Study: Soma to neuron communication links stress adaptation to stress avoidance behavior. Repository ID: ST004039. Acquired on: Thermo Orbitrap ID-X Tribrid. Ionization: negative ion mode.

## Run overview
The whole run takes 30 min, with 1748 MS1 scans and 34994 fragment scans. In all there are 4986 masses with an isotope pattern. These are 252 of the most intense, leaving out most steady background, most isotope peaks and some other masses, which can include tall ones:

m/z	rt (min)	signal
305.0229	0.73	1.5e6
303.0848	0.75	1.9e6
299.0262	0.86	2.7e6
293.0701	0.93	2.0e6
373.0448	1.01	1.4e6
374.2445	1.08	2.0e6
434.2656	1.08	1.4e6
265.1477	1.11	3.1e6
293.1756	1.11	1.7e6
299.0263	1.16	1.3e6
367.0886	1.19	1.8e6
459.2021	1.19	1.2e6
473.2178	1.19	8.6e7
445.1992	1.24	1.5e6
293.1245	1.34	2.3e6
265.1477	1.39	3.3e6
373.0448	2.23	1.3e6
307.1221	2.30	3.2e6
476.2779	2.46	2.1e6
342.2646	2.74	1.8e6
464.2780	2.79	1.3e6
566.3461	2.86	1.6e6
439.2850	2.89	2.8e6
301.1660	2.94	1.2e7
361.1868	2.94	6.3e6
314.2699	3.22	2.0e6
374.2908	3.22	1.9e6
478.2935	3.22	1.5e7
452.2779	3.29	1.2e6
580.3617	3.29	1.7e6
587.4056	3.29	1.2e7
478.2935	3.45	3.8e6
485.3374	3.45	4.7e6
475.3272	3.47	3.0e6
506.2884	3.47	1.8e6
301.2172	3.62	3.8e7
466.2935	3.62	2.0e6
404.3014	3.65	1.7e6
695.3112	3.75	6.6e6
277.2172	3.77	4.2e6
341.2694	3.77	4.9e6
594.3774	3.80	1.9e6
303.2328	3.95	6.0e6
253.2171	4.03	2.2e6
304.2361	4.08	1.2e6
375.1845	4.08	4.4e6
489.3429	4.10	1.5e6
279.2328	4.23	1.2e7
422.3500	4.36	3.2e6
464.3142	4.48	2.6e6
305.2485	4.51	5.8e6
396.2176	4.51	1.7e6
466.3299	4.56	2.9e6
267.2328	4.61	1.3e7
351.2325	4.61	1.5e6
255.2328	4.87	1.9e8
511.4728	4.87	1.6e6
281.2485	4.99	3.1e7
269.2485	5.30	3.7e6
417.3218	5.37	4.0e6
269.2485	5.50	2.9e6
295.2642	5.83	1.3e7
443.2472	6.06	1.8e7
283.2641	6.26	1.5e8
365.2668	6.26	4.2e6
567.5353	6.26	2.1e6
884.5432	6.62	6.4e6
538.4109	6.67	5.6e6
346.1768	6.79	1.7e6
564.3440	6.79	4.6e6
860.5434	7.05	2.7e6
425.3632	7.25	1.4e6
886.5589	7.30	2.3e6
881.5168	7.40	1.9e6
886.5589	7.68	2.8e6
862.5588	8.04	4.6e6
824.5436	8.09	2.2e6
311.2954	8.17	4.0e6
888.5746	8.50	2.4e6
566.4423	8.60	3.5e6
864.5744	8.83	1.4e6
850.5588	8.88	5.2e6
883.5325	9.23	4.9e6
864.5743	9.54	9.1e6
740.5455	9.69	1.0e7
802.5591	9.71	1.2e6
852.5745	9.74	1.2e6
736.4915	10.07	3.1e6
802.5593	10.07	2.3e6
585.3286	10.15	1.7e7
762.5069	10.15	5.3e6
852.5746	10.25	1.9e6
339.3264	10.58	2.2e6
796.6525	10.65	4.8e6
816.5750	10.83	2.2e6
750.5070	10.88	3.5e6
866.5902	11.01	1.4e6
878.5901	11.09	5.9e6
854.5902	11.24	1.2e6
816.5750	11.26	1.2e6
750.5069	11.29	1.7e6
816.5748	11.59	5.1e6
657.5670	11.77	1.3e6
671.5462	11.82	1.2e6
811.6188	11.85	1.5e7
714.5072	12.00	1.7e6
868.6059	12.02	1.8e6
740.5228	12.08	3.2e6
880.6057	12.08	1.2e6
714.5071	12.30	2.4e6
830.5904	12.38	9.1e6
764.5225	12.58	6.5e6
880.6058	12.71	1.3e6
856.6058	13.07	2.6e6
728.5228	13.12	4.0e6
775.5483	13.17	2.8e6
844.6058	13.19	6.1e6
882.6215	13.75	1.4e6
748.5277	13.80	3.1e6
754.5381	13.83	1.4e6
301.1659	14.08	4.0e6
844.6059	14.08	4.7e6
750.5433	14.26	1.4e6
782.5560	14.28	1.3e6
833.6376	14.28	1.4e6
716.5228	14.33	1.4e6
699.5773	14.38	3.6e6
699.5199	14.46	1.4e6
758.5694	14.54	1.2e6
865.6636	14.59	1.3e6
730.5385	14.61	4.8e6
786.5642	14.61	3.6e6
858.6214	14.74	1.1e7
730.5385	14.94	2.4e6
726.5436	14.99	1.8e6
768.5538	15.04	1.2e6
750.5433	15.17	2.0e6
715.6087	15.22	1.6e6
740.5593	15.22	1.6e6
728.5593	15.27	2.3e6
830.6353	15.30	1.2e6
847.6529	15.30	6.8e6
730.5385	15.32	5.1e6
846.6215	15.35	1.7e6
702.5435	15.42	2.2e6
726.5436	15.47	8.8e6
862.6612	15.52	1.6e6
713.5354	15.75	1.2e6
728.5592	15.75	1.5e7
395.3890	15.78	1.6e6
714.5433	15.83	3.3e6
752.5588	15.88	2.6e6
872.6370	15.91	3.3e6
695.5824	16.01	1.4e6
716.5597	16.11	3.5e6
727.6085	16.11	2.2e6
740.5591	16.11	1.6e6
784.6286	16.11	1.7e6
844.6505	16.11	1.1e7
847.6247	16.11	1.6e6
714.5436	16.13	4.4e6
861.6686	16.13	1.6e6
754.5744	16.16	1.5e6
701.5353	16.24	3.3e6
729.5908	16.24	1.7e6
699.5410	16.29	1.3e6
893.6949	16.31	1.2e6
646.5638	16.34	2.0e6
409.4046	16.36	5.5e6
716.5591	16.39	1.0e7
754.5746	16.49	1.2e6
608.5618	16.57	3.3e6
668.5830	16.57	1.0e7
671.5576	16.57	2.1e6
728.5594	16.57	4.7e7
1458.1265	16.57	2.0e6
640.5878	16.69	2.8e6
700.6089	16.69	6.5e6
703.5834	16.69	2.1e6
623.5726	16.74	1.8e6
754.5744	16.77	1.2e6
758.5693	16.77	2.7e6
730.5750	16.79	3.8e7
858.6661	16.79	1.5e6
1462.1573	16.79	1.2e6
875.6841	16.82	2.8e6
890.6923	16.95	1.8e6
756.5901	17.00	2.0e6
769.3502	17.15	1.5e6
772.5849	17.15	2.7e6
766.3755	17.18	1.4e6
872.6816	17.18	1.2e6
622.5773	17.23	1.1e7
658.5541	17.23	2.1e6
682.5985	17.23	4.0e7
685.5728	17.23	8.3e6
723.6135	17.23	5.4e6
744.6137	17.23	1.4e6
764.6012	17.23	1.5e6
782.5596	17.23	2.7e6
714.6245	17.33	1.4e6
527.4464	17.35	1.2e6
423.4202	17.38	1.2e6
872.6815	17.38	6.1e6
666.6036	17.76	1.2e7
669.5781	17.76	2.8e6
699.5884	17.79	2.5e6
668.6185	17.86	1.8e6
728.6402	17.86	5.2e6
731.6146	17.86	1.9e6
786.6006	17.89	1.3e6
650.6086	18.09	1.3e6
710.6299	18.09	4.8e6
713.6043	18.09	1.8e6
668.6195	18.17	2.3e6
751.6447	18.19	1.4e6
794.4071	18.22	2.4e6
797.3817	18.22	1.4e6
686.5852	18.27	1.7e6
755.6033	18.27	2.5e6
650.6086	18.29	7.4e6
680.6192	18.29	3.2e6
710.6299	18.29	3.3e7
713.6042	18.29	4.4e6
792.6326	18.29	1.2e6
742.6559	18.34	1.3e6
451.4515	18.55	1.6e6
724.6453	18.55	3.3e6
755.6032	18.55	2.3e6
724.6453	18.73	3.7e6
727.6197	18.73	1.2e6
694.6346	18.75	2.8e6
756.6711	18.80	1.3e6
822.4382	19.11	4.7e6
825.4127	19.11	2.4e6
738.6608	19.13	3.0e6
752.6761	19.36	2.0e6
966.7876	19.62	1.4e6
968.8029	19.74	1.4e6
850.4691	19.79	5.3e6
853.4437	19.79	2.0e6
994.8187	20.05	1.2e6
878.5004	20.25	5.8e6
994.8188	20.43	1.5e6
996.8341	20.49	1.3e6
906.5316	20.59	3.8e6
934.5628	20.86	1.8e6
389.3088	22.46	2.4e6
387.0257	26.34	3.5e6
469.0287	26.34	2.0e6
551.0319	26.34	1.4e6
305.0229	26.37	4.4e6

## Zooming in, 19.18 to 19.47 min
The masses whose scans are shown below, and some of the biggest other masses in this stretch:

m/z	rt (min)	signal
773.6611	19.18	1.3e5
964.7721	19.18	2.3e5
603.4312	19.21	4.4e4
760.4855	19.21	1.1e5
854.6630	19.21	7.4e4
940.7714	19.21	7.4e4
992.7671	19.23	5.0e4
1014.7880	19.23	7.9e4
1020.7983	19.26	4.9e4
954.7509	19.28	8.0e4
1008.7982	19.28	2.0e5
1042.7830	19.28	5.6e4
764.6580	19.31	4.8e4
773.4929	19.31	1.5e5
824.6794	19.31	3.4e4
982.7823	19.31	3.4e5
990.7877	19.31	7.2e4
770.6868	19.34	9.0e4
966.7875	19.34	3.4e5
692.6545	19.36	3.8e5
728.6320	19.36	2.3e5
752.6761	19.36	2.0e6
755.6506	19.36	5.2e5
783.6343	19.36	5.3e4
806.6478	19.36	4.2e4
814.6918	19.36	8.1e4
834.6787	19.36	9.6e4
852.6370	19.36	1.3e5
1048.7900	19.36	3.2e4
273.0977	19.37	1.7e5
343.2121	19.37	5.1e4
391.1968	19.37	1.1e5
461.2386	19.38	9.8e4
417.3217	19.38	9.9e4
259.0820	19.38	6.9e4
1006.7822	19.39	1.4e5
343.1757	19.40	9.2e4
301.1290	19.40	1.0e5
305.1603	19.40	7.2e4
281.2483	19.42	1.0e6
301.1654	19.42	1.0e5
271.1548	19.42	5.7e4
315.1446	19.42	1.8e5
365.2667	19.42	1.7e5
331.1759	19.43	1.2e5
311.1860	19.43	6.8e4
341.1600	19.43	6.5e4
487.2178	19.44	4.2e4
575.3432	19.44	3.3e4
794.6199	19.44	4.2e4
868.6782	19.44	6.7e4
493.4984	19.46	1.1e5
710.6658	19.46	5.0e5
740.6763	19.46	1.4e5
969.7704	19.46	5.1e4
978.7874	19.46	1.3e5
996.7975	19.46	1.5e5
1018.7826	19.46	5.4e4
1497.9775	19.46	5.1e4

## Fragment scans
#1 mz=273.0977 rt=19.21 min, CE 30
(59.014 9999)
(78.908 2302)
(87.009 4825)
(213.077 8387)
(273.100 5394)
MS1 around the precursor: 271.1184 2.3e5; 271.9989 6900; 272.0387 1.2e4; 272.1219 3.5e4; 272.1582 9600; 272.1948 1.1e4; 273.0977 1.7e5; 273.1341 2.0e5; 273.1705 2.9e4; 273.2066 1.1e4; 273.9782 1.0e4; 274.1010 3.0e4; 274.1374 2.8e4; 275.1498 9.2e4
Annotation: Composition C12H17O7-; not identified further. Confidence 0.99.
Assigned peaks:
- 59.014 = C2H3O2-
- 87.009 = C3H3O3-
- 213.077 = C10H13O5- loss of C2H4O2
- 273.100 = precursor

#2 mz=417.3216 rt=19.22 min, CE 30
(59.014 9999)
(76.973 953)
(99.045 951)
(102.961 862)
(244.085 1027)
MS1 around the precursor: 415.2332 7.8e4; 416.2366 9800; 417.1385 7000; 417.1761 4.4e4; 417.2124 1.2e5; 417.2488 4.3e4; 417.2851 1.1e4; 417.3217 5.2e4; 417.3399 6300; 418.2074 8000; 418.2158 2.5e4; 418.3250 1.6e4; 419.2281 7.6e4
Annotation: Composition C23H45O6-; not identified further. Confidence 0.91.
Assigned peaks:
- 59.014 = C2H3O2-
- 99.045 = C5H7O2-

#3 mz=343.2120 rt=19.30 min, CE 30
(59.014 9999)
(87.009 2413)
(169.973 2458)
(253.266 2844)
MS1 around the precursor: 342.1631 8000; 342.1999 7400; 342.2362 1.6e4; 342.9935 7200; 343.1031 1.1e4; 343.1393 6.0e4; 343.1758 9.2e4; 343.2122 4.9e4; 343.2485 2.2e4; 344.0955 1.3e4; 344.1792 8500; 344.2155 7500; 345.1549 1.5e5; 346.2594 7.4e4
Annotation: Composition C18H31O6-; not identified further. Confidence 0.98.
Assigned peaks:
- 59.014 = C2H3O2-
- 87.009 = C3H3O3-

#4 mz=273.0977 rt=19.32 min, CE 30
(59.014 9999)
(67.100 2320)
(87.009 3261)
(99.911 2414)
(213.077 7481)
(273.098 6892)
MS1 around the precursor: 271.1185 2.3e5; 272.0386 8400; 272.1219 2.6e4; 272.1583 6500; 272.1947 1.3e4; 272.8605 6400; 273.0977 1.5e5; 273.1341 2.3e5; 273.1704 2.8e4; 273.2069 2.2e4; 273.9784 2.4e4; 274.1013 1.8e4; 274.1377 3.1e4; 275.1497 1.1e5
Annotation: Composition C12H17O7-; not identified further. Confidence 0.98.
Assigned peaks:
- 59.014 = C2H3O2-
- 87.009 = C3H3O3-
- 213.077 = C10H13O5- loss of C2H4O2
- 273.098 = precursor

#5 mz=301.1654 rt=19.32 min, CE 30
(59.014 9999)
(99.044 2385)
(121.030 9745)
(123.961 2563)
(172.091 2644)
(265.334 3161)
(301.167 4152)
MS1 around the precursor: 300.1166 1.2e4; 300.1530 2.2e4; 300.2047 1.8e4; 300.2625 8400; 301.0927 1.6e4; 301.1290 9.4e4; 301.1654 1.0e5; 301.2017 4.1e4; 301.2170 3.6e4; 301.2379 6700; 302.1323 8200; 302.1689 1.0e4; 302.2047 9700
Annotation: Composition C15H25O6-; not identified further. This scan alone may not settle the call. Confidence 0.95. The spectrum may be mixed.
Assigned peaks:
- 59.014 = C2H3O2-
- 99.044 = C5H7O2-
- 121.030 = C7H5O2-
- 301.167 = precursor

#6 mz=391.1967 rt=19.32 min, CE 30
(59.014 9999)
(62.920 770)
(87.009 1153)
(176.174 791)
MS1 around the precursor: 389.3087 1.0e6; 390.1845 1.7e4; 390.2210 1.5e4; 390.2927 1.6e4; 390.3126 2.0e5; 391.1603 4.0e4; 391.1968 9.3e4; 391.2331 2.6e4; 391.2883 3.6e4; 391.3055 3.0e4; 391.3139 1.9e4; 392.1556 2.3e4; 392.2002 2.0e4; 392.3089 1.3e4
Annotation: Ion formula probably C18H31O9-. Confidence 0.85. The spectrum may be mixed.
Assigned peaks:
- 59.014 = C2H3O2-
- 87.009 = C3H3O3-

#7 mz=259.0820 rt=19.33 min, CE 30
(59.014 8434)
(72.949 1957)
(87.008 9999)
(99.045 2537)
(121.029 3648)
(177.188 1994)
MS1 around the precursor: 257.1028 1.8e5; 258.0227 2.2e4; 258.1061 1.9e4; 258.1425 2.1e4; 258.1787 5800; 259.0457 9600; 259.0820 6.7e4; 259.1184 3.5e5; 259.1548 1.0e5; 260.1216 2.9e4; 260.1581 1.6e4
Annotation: Composition C11H15O7-; not identified further. Confidence 0.99.
Assigned peaks:
- 59.014 = C2H3O2-
- 87.008 = C3H3O3-
- 99.045 = C5H7O2-
- 121.029 = C7H5O2-

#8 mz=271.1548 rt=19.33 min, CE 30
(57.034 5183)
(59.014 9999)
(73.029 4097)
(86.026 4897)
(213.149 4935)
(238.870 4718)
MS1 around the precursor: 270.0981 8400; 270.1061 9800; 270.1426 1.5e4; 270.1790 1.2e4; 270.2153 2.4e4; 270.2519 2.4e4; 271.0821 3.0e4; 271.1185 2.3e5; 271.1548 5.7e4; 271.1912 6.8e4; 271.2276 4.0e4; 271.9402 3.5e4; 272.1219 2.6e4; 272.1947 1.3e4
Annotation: Ion formula probably C14H23O5-. Confidence 0.78. The spectrum may be mixed.
Assigned peaks:
- 57.034 = C3H5O-
- 59.014 = C2H3O2-
- 73.029 = C3H5O2-
- 213.149 = C12H21O3- loss of C2H2O2

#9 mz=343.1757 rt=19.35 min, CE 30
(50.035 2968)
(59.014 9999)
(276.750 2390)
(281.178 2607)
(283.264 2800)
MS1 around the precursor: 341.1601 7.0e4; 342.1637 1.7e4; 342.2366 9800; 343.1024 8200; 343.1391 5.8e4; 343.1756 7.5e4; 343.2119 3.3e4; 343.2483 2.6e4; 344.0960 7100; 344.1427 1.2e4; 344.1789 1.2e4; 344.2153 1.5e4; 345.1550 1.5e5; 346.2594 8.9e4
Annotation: Composition C17H27O7-; not identified further. The spectrum may be mixed.

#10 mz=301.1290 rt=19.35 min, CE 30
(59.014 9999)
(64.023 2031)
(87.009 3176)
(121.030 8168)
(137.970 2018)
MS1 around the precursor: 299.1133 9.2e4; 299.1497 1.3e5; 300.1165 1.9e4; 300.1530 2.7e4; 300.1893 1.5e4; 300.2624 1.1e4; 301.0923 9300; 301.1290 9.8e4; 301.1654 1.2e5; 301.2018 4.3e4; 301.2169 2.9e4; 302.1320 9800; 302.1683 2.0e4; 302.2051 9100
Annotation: Ion formula probably C14H21O7-. Confidence 0.68. The spectrum may be mixed.
Assigned peaks:
- 59.014 = C2H3O2-
- 87.009 = C3H3O3-
- 121.030 = C7H5O2-

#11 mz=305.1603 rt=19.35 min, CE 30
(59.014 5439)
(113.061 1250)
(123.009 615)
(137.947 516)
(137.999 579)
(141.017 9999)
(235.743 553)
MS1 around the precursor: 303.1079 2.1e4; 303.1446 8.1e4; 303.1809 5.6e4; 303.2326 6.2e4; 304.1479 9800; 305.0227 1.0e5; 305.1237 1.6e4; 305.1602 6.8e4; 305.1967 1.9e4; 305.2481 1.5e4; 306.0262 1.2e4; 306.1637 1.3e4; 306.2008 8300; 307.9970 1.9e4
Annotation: Ion formula probably C14H25O7-. This scan alone may not settle the call. Some main peaks are unassigned, so the spectrum may be mixed. The spectrum may be mixed.

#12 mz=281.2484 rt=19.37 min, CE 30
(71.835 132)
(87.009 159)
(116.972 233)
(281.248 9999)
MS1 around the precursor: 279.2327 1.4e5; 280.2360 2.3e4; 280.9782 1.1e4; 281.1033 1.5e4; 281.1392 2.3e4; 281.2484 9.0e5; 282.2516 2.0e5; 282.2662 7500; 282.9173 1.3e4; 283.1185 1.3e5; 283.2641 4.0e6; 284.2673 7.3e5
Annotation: Ion formula probably C18H33O2-. This ion alone may not settle the call.

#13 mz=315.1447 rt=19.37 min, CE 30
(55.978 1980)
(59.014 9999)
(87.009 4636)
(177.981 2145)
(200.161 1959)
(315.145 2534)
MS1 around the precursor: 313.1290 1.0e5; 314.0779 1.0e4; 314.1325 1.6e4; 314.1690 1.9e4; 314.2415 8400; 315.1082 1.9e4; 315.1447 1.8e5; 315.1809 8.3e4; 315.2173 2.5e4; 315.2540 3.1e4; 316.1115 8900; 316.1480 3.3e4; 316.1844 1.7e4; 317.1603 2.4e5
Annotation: Composition C15H23O7-; not identified further. This scan alone may not settle the call. Confidence 0.93.
Assigned peaks:
- 59.014 = C2H3O2-
- 87.009 = C3H3O3-
- 315.145 = precursor

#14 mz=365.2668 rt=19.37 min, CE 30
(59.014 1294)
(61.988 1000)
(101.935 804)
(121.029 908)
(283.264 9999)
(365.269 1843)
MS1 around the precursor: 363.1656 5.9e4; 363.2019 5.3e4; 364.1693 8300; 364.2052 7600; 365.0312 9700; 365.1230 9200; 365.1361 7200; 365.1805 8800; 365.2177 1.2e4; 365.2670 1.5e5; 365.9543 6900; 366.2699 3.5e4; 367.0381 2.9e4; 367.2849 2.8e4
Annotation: Ion formula probably C20H38NaO4-. This ion alone may not settle the call. Confidence 0.83.
Assigned peaks:
- 59.014 = C2H3O2-
- 283.264 = C18H35O2- loss of C2H3NaO2
- 365.269 = precursor

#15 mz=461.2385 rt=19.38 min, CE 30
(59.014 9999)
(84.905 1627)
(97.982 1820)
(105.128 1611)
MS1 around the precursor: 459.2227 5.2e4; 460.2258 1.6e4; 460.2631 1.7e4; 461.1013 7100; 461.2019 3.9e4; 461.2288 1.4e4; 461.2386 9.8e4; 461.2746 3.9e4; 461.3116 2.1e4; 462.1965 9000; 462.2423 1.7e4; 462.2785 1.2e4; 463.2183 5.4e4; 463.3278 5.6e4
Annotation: Ion formula probably C22H37O10-. Confidence 0.77. The spectrum may be mixed.
Assigned peaks:
- 59.014 = C2H3O2-

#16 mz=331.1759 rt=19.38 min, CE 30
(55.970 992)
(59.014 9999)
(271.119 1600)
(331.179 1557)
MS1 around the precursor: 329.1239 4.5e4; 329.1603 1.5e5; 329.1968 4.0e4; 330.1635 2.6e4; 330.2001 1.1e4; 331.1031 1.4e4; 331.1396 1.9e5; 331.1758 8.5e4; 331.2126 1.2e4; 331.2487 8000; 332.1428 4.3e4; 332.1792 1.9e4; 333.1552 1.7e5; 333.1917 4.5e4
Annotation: Ion formula probably C16H27O7-. Confidence 0.87. The spectrum may be mixed.
Assigned peaks:
- 59.014 = C2H3O2-
- 271.119 = C13H19O6- loss of C3H8O
- 331.179 = precursor

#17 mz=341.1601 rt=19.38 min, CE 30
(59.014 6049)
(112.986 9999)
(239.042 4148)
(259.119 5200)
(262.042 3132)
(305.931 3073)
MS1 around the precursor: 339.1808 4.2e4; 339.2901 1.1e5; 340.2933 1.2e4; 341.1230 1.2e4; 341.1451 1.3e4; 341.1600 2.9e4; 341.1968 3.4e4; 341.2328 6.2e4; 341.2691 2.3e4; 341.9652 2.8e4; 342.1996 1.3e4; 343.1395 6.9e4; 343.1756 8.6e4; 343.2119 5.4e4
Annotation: Ion formula probably C17H25O7-. This scan alone may not settle the call. Some main peaks are unassigned, so the spectrum may be mixed. The spectrum may be mixed.

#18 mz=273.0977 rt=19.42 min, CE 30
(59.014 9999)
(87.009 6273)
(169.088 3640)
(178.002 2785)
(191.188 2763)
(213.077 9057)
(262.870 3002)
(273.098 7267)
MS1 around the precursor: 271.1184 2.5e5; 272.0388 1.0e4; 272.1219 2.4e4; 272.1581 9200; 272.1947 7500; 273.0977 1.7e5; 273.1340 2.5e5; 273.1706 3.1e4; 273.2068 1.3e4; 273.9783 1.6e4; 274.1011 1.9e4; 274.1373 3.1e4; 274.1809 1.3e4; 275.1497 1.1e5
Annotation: Composition C12H17O7-; not identified further. Confidence 0.99.
Assigned peaks:
- 59.014 = C2H3O2-
- 87.009 = C3H3O3-
- 213.077 = C10H13O5- loss of C2H4O2
- 273.098 = precursor

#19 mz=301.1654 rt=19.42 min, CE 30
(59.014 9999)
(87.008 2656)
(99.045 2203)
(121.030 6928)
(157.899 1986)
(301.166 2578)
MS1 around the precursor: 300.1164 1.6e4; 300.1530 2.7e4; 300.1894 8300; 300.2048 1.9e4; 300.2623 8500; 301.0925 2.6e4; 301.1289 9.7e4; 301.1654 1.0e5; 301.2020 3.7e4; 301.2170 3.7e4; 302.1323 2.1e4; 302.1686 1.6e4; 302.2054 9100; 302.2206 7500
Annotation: Composition C15H25O6-; not identified further. Confidence 0.99.
Assigned peaks:
- 59.014 = C2H3O2-
- 87.008 = C3H3O3-
- 99.045 = C5H7O2-
- 121.030 = C7H5O2-
- 301.166 = precursor

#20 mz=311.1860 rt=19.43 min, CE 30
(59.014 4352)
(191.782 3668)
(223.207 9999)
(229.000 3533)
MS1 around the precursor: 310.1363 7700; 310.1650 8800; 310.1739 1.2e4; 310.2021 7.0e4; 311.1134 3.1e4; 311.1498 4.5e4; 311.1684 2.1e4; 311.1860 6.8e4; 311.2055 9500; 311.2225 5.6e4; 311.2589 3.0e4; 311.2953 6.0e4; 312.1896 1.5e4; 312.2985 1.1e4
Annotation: Composition C17H27O5-; not identified further. Confidence 0.93.
Assigned peaks:
- 59.014 = C2H3O2-
- 223.207 = C15H27O- loss of C2O4

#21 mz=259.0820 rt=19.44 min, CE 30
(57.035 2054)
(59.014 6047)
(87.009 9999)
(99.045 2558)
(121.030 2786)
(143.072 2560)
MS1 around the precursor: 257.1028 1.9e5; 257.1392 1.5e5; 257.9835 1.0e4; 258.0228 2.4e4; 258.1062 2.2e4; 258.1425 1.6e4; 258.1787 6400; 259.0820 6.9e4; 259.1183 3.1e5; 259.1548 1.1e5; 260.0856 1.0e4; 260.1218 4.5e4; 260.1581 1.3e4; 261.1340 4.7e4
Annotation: Composition C11H15O7-; not identified further. Confidence 0.99.
Assigned peaks:
- 57.035 = C3H5O-
- 59.014 = C2H3O2-
- 87.009 = C3H3O3-
- 99.045 = C5H7O2-
- 121.030 = C7H5O2-
- 143.072 = C7H11O3-

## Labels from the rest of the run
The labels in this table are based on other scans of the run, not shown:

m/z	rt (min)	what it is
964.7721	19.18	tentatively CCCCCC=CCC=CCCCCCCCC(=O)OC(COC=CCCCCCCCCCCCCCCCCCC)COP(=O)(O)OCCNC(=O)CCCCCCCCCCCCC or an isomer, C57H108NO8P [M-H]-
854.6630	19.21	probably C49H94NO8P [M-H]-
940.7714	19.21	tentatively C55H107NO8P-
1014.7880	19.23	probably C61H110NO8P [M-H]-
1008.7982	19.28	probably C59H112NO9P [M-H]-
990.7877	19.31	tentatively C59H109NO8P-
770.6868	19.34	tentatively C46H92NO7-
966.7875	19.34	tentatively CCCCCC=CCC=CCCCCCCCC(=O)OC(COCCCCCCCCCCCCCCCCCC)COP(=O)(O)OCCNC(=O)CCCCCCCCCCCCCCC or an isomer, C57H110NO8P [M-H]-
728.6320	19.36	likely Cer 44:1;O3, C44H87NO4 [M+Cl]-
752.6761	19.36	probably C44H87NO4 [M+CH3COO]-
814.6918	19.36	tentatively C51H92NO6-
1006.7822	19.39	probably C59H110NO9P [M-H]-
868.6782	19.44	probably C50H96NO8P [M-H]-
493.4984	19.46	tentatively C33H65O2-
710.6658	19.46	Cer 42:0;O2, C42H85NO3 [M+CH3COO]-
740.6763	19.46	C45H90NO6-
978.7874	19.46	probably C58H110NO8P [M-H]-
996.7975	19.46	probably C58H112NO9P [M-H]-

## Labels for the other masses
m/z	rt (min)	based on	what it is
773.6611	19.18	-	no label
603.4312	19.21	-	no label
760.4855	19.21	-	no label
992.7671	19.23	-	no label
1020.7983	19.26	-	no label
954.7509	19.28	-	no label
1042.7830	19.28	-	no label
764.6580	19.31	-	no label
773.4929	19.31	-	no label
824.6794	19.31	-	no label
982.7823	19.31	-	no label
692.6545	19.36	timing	probably [M-H]- of the molecule that gives 728.6320 (likely Cer 44:1;O3)
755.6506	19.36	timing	probably [M+NO3]- of the molecule that gives 728.6320 (likely Cer 44:1;O3)
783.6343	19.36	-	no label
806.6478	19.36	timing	probably [M+CF3COO]- of the molecule that gives 728.6320 (likely Cer 44:1;O3)
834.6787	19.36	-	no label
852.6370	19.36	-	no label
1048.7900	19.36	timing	probably [M-H+CH3COONa]- of the molecule that gives 966.7875 (C57H110NO8P)
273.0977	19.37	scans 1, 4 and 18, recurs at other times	C12H17O7- (perhaps background, or a peak's tail)
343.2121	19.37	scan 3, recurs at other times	C18H31O6- (perhaps background, or a peak's tail)
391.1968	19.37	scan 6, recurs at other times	tentatively C18H31O9- (the spectrum may be mixed) (perhaps background, or a peak's tail)
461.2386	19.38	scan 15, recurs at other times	tentatively C22H37O10- (the spectrum may be mixed) (perhaps background, or a peak's tail)
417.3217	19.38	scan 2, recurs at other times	C23H45O6- (perhaps background, or a peak's tail)
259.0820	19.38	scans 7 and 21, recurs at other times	C11H15O7- (perhaps background, or a peak's tail)
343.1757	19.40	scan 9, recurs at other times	probably C17H27O7- (the spectrum may be mixed) (perhaps background, or a peak's tail)
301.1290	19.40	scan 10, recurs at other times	tentatively C14H21O7- (the spectrum may be mixed) (perhaps background, or a peak's tail)
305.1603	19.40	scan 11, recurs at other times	tentatively C14H25O7- (the spectrum may be mixed) (perhaps background, or a peak's tail)
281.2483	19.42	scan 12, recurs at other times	tentatively C18H33O2- (perhaps background, or a peak's tail)
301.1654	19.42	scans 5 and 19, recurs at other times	probably C15H25O6- (the spectrum may be mixed) (perhaps background, or a peak's tail)
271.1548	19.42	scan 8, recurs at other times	tentatively C14H23O5- (the spectrum may be mixed) (perhaps background, or a peak's tail)
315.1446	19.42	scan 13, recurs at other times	probably C15H23O7- (perhaps background, or a peak's tail)
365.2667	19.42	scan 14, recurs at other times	tentatively C20H38NaO4- (perhaps background, or a peak's tail)
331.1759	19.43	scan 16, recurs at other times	tentatively C16H27O7- (the spectrum may be mixed) (perhaps background, or a peak's tail)
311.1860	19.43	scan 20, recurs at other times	C17H27O5- (perhaps background, or a peak's tail)
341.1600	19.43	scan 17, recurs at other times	tentatively C17H25O7- (the spectrum may be mixed) (perhaps background, or a peak's tail)
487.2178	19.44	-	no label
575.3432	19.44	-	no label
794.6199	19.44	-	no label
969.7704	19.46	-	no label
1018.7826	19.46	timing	probably [M+Na-2H]- of the molecule that gives 996.7975 (C58H112NO9P)
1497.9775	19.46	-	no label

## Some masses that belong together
- At 19.34 min, 2 masses probably come from one molecule, tentatively CCCCCC=CCC=CCCCCCCCC(=O)OC(COCCCCCCCCCCCCCCCCCC)COP(=O)(O)OCCNC(=O)CCCCCCCCCCCCCCC or an isomer (C57H110NO8P): 966.7875 [M-H]- and 1048.7900 [M-H+CH3COONa]-.
- At 19.36 min, 4 masses probably come from one molecule, likely Cer 44:1;O3 (C44H87NO4): 728.6320 [M+Cl]-, 692.6545 [M-H]-, 755.6506 [M+NO3]- and 806.6478 [M+CF3COO]-.
- At 19.46 min, 2 masses probably come from one molecule, C58H112NO9P: 996.7975 [M-H]- and 1018.7826 [M+Na-2H]-.